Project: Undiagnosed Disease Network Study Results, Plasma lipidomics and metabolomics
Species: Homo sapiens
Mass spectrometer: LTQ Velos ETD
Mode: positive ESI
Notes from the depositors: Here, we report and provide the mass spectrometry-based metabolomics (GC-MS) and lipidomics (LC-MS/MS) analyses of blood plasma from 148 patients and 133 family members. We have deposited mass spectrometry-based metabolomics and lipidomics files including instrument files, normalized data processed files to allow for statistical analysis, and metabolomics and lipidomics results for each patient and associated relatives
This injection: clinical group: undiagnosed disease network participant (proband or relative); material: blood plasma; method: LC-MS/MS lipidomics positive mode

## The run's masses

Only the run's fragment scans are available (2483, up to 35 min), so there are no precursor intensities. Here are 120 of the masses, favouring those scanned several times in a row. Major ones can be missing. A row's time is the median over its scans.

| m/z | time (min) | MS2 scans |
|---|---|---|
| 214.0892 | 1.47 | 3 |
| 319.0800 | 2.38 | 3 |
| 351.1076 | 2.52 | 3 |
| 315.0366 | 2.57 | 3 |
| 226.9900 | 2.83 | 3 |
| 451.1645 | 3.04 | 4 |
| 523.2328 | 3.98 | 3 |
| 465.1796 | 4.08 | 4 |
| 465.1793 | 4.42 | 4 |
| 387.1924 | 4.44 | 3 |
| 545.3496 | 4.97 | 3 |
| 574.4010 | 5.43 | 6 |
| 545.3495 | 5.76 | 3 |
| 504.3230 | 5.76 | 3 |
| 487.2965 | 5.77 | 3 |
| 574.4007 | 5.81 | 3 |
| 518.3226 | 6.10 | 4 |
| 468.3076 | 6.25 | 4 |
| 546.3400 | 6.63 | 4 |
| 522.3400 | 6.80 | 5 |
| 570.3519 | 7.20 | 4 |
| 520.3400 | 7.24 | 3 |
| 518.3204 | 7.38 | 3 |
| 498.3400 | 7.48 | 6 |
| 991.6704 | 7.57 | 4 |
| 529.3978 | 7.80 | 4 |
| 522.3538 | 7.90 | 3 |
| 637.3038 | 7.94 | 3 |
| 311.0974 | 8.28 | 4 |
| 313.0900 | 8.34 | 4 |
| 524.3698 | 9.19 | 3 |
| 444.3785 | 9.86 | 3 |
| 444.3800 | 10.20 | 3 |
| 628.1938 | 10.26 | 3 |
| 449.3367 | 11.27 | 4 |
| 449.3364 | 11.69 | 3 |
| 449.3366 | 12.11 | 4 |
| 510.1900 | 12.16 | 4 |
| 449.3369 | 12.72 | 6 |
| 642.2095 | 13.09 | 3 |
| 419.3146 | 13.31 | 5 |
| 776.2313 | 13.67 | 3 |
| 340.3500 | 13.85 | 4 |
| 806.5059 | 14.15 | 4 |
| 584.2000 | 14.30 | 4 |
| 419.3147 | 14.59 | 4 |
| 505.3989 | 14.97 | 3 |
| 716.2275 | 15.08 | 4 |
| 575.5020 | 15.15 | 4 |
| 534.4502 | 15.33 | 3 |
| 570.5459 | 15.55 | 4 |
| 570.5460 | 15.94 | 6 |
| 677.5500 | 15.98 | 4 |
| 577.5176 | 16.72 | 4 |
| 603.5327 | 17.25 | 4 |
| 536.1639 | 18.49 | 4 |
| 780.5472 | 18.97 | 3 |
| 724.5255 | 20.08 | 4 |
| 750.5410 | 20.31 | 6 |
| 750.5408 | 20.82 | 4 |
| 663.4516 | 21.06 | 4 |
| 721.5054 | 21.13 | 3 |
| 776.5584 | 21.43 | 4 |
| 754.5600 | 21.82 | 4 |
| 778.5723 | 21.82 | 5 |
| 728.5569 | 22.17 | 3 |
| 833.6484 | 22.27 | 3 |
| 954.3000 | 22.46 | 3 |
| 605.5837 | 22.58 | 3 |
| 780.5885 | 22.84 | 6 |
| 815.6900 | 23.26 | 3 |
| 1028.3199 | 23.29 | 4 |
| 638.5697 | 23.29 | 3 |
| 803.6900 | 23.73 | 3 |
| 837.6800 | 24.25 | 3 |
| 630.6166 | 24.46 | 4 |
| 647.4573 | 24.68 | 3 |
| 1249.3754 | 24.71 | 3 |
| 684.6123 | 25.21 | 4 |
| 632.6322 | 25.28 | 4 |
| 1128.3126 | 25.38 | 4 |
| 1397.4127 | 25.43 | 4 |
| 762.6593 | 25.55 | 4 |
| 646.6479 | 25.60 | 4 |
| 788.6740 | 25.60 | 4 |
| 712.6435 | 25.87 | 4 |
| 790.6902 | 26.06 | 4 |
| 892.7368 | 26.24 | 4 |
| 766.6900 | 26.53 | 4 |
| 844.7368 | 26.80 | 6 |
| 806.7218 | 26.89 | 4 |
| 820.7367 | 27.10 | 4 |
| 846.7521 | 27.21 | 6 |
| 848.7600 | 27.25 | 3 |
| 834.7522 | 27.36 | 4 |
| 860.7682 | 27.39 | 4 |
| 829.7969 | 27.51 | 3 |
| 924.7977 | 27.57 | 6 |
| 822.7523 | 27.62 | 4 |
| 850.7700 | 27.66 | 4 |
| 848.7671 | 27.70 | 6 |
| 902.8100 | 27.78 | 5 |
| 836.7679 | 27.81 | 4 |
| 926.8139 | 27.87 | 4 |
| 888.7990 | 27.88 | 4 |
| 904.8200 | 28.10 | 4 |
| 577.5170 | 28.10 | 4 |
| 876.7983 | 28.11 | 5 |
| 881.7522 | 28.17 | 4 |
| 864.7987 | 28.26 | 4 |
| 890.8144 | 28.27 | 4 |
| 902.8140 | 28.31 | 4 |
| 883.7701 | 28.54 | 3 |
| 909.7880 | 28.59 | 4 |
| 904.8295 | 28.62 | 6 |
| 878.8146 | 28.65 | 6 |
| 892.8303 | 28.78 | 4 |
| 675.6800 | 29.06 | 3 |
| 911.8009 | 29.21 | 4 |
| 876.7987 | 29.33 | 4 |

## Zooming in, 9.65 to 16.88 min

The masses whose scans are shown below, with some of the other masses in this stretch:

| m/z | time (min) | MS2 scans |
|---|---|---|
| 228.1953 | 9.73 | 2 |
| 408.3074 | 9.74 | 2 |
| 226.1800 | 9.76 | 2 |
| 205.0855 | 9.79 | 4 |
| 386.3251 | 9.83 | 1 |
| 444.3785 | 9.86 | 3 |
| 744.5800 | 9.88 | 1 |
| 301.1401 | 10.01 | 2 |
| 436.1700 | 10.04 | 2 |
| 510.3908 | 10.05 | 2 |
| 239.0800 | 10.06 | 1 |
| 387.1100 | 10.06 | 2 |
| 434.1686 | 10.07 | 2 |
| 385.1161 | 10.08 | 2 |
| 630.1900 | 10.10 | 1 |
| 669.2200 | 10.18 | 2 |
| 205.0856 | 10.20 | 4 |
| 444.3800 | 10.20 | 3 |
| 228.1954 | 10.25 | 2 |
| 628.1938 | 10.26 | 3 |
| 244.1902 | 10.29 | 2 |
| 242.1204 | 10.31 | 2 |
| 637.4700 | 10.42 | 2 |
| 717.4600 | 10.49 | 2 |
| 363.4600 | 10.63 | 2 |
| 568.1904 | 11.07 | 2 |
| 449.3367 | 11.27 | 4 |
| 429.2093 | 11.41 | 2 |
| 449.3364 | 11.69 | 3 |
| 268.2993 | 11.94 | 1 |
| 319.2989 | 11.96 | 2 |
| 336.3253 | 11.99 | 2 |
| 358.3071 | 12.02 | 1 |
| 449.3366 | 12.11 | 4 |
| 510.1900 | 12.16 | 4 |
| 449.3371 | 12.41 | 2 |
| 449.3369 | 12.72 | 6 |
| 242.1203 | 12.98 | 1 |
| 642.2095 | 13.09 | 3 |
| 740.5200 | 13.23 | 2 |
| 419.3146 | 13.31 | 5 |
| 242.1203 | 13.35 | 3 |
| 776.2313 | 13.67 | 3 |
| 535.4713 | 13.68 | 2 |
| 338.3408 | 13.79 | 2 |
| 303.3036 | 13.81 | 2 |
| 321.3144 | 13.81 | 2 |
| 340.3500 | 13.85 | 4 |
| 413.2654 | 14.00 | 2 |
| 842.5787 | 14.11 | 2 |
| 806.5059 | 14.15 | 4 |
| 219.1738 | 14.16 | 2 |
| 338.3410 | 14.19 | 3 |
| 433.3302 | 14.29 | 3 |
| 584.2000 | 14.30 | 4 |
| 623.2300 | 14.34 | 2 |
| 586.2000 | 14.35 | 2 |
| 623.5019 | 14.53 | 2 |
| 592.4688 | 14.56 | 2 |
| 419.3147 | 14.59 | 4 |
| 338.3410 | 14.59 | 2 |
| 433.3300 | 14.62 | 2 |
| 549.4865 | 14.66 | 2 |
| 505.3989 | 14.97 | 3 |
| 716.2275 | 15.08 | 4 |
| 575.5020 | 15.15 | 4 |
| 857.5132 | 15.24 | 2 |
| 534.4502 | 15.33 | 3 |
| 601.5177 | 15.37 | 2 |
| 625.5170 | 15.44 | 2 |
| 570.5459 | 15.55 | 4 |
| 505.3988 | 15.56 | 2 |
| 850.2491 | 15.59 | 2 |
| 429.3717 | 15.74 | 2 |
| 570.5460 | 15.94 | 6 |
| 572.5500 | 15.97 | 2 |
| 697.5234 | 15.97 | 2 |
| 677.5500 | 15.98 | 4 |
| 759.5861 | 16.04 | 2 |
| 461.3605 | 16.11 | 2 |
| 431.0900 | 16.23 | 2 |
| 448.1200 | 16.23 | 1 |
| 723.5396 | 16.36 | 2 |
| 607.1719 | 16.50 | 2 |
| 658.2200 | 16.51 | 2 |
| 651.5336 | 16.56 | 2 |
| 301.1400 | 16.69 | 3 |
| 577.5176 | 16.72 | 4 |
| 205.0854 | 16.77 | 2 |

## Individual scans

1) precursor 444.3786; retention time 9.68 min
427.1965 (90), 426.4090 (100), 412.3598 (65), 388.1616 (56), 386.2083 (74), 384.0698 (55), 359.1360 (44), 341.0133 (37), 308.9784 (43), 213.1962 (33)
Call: Reads as siloxane background ion. A better scan would help confirm this. Confidence 0.93.

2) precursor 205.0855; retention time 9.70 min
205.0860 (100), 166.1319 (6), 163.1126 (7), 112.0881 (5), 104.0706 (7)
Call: Ion formula probably C12H13O3+.

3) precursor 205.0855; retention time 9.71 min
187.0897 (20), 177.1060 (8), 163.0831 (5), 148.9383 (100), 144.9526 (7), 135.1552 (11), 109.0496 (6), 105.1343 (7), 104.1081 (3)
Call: Ion formula probably C12H13O3+. A better scan would help confirm this. Some main peaks are unassigned, so the spectrum may be mixed.

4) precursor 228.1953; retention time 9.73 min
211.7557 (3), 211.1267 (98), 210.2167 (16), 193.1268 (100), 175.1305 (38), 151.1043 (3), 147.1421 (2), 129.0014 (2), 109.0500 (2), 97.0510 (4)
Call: Ion formula probably C13H26NO2+. A better scan would help confirm this. Some main peaks are unassigned, so the spectrum may be mixed.

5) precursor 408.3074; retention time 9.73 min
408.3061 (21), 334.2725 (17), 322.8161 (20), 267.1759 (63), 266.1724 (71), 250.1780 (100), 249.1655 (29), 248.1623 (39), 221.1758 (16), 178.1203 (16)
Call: Ion formula probably C22H43NNaO4+. This ion alone may not settle the call. Confidence 0.82.

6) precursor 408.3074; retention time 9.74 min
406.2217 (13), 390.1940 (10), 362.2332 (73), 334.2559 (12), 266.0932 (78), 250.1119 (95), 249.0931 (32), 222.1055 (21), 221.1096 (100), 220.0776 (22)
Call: Ion formula probably C22H43NNaO4+. This ion alone may not settle the call. Some main peaks are unassigned, so the spectrum may be mixed.

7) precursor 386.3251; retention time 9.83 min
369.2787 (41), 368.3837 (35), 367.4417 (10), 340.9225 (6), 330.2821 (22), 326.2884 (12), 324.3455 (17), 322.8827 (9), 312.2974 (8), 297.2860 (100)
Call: Ion formula probably C22H44NO4+. A better scan would help confirm this.

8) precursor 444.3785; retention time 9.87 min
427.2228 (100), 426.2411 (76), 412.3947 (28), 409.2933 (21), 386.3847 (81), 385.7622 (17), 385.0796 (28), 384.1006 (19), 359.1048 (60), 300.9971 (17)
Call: Reads as siloxane background ion. A better scan would help confirm this. Confidence 0.93.

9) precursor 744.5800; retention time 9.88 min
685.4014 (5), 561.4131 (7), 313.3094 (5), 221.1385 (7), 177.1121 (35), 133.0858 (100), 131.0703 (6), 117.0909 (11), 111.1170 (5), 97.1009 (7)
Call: [M+NH4]+ of C38H78O12; a weak lead is CCCCCCCCCCCCCCCCOCCOCCOCCOCCOCCOCCOCCOCCOCCOCCOCCO or something close to it. Confidence 0.62. Class: Organooxygen compounds.

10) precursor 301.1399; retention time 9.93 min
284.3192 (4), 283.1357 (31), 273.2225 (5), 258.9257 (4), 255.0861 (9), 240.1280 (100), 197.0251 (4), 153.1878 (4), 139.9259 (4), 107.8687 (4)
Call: The ion is C16H22NaO4+. This ion alone may not settle the call.

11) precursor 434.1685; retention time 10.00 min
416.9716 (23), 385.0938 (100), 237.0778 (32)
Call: Ion formula probably C22H26F2N3O2S+. A better scan would help confirm this. Some main peaks are unassigned, so the spectrum may be mixed.

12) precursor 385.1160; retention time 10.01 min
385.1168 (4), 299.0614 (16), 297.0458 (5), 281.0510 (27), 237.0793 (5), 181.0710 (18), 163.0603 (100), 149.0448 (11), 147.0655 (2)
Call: By mass alone: 163.0603 C6H11O5+, 149.0448 C5H9O5+. Commonly read as 163.0603 (hexose oxonium), though other structures fit.

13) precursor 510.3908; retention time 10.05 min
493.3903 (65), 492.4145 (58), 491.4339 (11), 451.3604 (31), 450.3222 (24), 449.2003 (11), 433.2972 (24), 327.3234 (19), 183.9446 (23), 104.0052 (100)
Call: Ion formula probably C26H57NO6P+. A better scan would help confirm this. Some main peaks are unassigned, so the spectrum may be mixed.

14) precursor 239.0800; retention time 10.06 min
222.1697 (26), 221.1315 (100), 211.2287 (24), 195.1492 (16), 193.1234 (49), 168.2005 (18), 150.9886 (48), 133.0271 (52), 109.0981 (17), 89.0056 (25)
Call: Unknown.

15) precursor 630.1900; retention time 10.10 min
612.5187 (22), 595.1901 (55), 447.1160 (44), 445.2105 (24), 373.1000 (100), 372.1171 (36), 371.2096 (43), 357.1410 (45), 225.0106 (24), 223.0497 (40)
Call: Ion formula probably C29H37BrN5O6+. A better scan would help confirm this. Confidence 0.73.

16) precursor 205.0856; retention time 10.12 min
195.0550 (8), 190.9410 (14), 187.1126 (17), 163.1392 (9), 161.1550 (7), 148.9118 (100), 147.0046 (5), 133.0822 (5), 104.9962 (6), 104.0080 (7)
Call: Ion formula probably C12H13O3+. A better scan would help confirm this. Some main peaks are unassigned, so the spectrum may be mixed.

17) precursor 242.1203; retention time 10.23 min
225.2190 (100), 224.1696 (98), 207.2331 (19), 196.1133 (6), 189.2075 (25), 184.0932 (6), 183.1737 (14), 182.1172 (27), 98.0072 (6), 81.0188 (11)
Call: Ion formula probably C12H20NO2S+. A better scan would help confirm this. Some main peaks are unassigned, so the spectrum may be mixed.

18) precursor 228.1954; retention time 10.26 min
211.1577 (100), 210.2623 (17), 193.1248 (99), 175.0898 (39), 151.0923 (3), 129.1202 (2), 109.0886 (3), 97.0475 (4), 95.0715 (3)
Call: Ion formula probably C13H26NO2+. A better scan would help confirm this. Some main peaks are unassigned, so the spectrum may be mixed.

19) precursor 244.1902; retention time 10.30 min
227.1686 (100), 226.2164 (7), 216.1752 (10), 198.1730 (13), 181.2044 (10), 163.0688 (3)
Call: Ion formula probably C13H26NO3+. Some main peaks are unassigned, so the spectrum may be mixed.

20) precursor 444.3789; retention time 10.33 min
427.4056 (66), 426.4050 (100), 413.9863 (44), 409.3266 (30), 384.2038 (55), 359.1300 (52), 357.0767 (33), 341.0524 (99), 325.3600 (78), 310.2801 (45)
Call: Reads as siloxane background ion. A better scan would help confirm this. Confidence 0.93.

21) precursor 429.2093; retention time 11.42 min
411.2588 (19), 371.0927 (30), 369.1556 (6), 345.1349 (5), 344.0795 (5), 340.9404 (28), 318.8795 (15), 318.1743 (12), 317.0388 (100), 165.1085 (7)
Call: Ion formula probably C20H38NaO4S2+. This ion alone may not settle the call. Some main peaks are unassigned, so the spectrum may be mixed.

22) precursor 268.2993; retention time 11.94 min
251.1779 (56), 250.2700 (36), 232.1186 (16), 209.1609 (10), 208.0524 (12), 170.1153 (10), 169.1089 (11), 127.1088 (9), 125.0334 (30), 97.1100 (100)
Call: Ion formula probably C18H38N+. Some main peaks are unassigned, so the spectrum may be mixed.

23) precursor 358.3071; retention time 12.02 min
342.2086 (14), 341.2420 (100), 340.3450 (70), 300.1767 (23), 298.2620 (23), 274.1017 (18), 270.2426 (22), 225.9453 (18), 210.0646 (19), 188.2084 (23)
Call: Ion formula probably C22H41NNaO+. This ion alone may not settle the call.

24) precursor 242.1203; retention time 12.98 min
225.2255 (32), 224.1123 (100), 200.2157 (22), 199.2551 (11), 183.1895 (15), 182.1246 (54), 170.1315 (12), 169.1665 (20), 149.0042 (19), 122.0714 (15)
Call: Ion formula probably C12H20NO2S+. A better scan would help confirm this. Some main peaks are unassigned, so the spectrum may be mixed.

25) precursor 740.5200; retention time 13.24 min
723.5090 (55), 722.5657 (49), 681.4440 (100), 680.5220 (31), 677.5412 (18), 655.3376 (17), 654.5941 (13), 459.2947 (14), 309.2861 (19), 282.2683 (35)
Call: Ion formula probably C41H75NO8P+. A better scan would help confirm this.

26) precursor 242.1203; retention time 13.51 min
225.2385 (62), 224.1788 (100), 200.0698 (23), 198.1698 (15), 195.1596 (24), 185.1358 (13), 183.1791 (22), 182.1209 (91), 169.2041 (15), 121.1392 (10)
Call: Ion formula probably C12H20NO2S+. A better scan would help confirm this. Some main peaks are unassigned, so the spectrum may be mixed.

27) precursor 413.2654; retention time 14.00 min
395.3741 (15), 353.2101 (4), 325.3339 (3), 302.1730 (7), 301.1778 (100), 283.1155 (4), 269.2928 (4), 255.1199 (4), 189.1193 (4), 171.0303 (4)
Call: Ion formula probably C24H38NaO4+. Confidence 0.84. Class: Phenol esters.

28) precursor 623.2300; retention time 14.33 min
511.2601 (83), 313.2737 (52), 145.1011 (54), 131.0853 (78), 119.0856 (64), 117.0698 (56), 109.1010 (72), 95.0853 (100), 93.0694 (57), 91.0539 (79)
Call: By mass alone: 131.0853 C10H11+, 119.0856 C9H11+, 109.1010 C8H13+, 95.0853 C7H11+, 91.0539 C7H7+. Commonly read as 91.0539 (benzyl or tropylium), though other structures fit. Ranked ion formulas (unconfirmed): C34H41O7P2+, score 0.48.

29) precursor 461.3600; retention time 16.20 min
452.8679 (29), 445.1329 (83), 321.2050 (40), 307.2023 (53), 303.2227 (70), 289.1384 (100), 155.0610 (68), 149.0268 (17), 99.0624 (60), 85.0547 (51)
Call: Ion formula probably C29H49O4+. A better scan would help confirm this. Some main peaks are unassigned, so the spectrum may be mixed.

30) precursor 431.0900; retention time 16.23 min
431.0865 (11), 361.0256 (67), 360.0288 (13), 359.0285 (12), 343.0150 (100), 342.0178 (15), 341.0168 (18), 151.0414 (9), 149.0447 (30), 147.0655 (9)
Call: Reads as inorganic or metal-containing ion. A better scan would help confirm this. Confidence 0.73.

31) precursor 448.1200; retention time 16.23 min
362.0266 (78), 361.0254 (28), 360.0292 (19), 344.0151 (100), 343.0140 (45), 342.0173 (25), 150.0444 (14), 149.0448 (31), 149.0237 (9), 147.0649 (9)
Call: By mass alone: 149.0448 C5H9O5+, 147.0649 C6H11O4+.

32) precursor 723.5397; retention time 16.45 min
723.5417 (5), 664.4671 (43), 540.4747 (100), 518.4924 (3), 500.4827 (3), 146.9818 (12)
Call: Losses from the precursor: C3H9N to 664.4671. Tentatively the lipid SM 34:2;O2 (C39H77N2O6P, [M+Na]+). Confidence 0.55.

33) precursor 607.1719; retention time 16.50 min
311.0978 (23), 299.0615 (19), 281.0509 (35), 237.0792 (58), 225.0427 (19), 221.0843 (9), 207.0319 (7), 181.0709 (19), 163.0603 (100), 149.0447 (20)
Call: By mass alone: 163.0603 C6H11O5+, 149.0447 C5H9O5+. Commonly read as 163.0603 (hexose oxonium), though other structures fit.

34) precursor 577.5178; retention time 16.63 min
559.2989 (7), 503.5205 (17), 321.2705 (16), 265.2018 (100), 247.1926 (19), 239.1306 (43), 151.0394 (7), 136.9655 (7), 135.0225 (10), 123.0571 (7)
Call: The ion is C37H69O4+. A better scan would help confirm this. Some main peaks are unassigned, so the spectrum may be mixed.

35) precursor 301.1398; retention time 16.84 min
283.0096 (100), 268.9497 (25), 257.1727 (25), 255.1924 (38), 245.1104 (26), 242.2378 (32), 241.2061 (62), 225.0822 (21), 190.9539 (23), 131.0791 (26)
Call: The ion is C16H22NaO4+. This ion alone may not settle the call.

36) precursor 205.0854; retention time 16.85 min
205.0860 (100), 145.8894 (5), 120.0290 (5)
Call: The ion is C12H13O3+. A better scan would help confirm this.

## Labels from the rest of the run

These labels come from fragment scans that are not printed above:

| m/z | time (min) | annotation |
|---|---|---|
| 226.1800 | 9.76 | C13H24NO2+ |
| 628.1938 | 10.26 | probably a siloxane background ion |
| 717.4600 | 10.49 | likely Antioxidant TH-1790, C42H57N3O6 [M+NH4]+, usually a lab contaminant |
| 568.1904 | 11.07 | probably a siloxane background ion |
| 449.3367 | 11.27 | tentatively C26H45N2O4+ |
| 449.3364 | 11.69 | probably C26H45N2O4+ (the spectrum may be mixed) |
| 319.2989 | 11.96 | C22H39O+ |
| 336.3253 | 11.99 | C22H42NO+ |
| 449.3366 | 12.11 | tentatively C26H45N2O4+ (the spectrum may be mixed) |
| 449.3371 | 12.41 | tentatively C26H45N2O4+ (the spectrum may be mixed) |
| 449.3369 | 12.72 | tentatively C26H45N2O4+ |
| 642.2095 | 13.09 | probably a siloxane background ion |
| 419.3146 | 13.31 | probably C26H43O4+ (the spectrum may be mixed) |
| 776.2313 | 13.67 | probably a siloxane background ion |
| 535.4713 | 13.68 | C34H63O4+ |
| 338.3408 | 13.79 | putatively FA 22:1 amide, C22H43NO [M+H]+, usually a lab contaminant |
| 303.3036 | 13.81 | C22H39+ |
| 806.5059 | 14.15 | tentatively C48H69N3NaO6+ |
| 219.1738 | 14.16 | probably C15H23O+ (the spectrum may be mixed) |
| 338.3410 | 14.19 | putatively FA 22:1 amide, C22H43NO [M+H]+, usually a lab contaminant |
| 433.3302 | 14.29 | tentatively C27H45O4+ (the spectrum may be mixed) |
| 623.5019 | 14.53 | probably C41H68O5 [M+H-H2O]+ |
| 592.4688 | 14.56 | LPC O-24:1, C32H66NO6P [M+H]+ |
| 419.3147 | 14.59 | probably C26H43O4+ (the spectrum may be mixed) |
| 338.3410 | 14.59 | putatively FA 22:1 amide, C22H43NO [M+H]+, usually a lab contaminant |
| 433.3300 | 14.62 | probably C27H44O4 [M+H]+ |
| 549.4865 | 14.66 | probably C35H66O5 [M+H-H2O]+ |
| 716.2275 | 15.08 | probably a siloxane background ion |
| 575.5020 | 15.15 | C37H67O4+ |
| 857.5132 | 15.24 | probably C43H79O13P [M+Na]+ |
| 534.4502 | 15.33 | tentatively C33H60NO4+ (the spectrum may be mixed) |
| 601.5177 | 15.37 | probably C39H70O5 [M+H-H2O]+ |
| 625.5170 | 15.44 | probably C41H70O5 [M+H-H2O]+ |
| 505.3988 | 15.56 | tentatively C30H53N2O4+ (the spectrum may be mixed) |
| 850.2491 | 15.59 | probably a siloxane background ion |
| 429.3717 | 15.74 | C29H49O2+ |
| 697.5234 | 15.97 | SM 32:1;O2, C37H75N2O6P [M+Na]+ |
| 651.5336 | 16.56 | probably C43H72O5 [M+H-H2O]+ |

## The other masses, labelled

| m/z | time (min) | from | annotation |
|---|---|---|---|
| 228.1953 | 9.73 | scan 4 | tentatively C13H26NO2+ (the spectrum may be mixed) |
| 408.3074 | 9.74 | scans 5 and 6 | tentatively C22H43NNaO4+ |
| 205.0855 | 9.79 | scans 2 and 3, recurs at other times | tentatively C12H13O3+ (perhaps background, or a peak's tail) |
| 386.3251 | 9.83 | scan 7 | tentatively C22H44NO4+ |
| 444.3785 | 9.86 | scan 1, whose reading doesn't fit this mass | no label |
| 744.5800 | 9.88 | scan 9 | tentatively CCCCCCCCCCCCCCCCOCCOCCOCCOCCOCCOCCOCCOCCOCCOCCOCCO or an isomer, C38H78O12 [M+NH4]+, usually a lab contaminant |
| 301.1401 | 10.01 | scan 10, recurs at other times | probably C16H22NaO4+ (perhaps background, or a peak's tail) |
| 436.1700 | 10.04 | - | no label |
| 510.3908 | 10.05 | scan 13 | tentatively C26H57NO6P+ (the spectrum may be mixed) |
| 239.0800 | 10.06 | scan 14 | no label |
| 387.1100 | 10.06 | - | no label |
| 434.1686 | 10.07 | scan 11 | tentatively C22H26F2N3O2S+ (the spectrum may be mixed) |
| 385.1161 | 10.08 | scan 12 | no label |
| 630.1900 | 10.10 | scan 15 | tentatively C29H37BrN5O6+ |
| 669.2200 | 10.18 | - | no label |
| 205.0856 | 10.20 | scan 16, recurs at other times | tentatively C12H13O3+ (the spectrum may be mixed) (perhaps background, or a peak's tail) |
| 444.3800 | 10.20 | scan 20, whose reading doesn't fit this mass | no label |
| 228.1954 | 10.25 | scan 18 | tentatively C13H26NO2+ (the spectrum may be mixed) |
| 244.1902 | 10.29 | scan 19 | tentatively C13H26NO3+ (the spectrum may be mixed) |
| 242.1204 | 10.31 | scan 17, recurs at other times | tentatively C12H20NO2S+ (the spectrum may be mixed) (perhaps background, or a peak's tail) |
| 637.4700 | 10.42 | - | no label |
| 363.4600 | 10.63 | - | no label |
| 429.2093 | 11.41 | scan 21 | tentatively C20H38NaO4S2+ (the spectrum may be mixed) |
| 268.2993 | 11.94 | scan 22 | tentatively C18H38N+ (the spectrum may be mixed) |
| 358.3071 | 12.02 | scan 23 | tentatively C22H41NNaO+ |
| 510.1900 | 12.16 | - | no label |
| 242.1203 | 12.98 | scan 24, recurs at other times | tentatively C12H20NO2S+ (the spectrum may be mixed) (perhaps background, or a peak's tail) |
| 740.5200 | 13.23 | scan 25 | tentatively C41H75NO8P+ |
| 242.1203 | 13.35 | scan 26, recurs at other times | tentatively C12H20NO2S+ (the spectrum may be mixed) (perhaps background, or a peak's tail) |
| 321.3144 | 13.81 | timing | probably [M+H-NH3]+ of the molecule that gives 338.3408 (putatively FA 22:1 amide), usually a lab contaminant |
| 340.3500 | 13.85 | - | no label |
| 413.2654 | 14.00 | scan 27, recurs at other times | tentatively C24H38NaO4+ (perhaps background, or a peak's tail) |
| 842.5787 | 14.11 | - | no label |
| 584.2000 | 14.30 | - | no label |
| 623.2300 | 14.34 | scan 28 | no label |
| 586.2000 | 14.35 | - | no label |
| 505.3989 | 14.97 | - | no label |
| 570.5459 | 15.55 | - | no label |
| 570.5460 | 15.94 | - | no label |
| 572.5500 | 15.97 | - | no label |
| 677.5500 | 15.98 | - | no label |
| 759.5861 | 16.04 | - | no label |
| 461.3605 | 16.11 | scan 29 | tentatively C29H49O4+ (the spectrum may be mixed) |
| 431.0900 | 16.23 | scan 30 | probably an inorganic or metal-containing ion |
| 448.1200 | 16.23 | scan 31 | no label |
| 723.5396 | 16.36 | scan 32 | tentatively SM 34:2;O2, C39H77N2O6P [M+Na]+ |
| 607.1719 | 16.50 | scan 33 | no label |
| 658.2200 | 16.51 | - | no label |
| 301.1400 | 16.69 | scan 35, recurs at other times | probably C16H22NaO4+ (perhaps background, or a peak's tail) |
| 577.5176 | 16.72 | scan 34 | probably C37H69O4+ (the spectrum may be mixed) |
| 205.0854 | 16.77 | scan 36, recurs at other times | probably C12H13O3+ (perhaps background, or a peak's tail) |

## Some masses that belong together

- At 13.79 min, 2 masses probably come from one molecule, putatively FA 22:1 amide (C22H43NO), usually a lab contaminant: 338.3408 [M+H]+ and 321.3144 [M+H-NH3]+.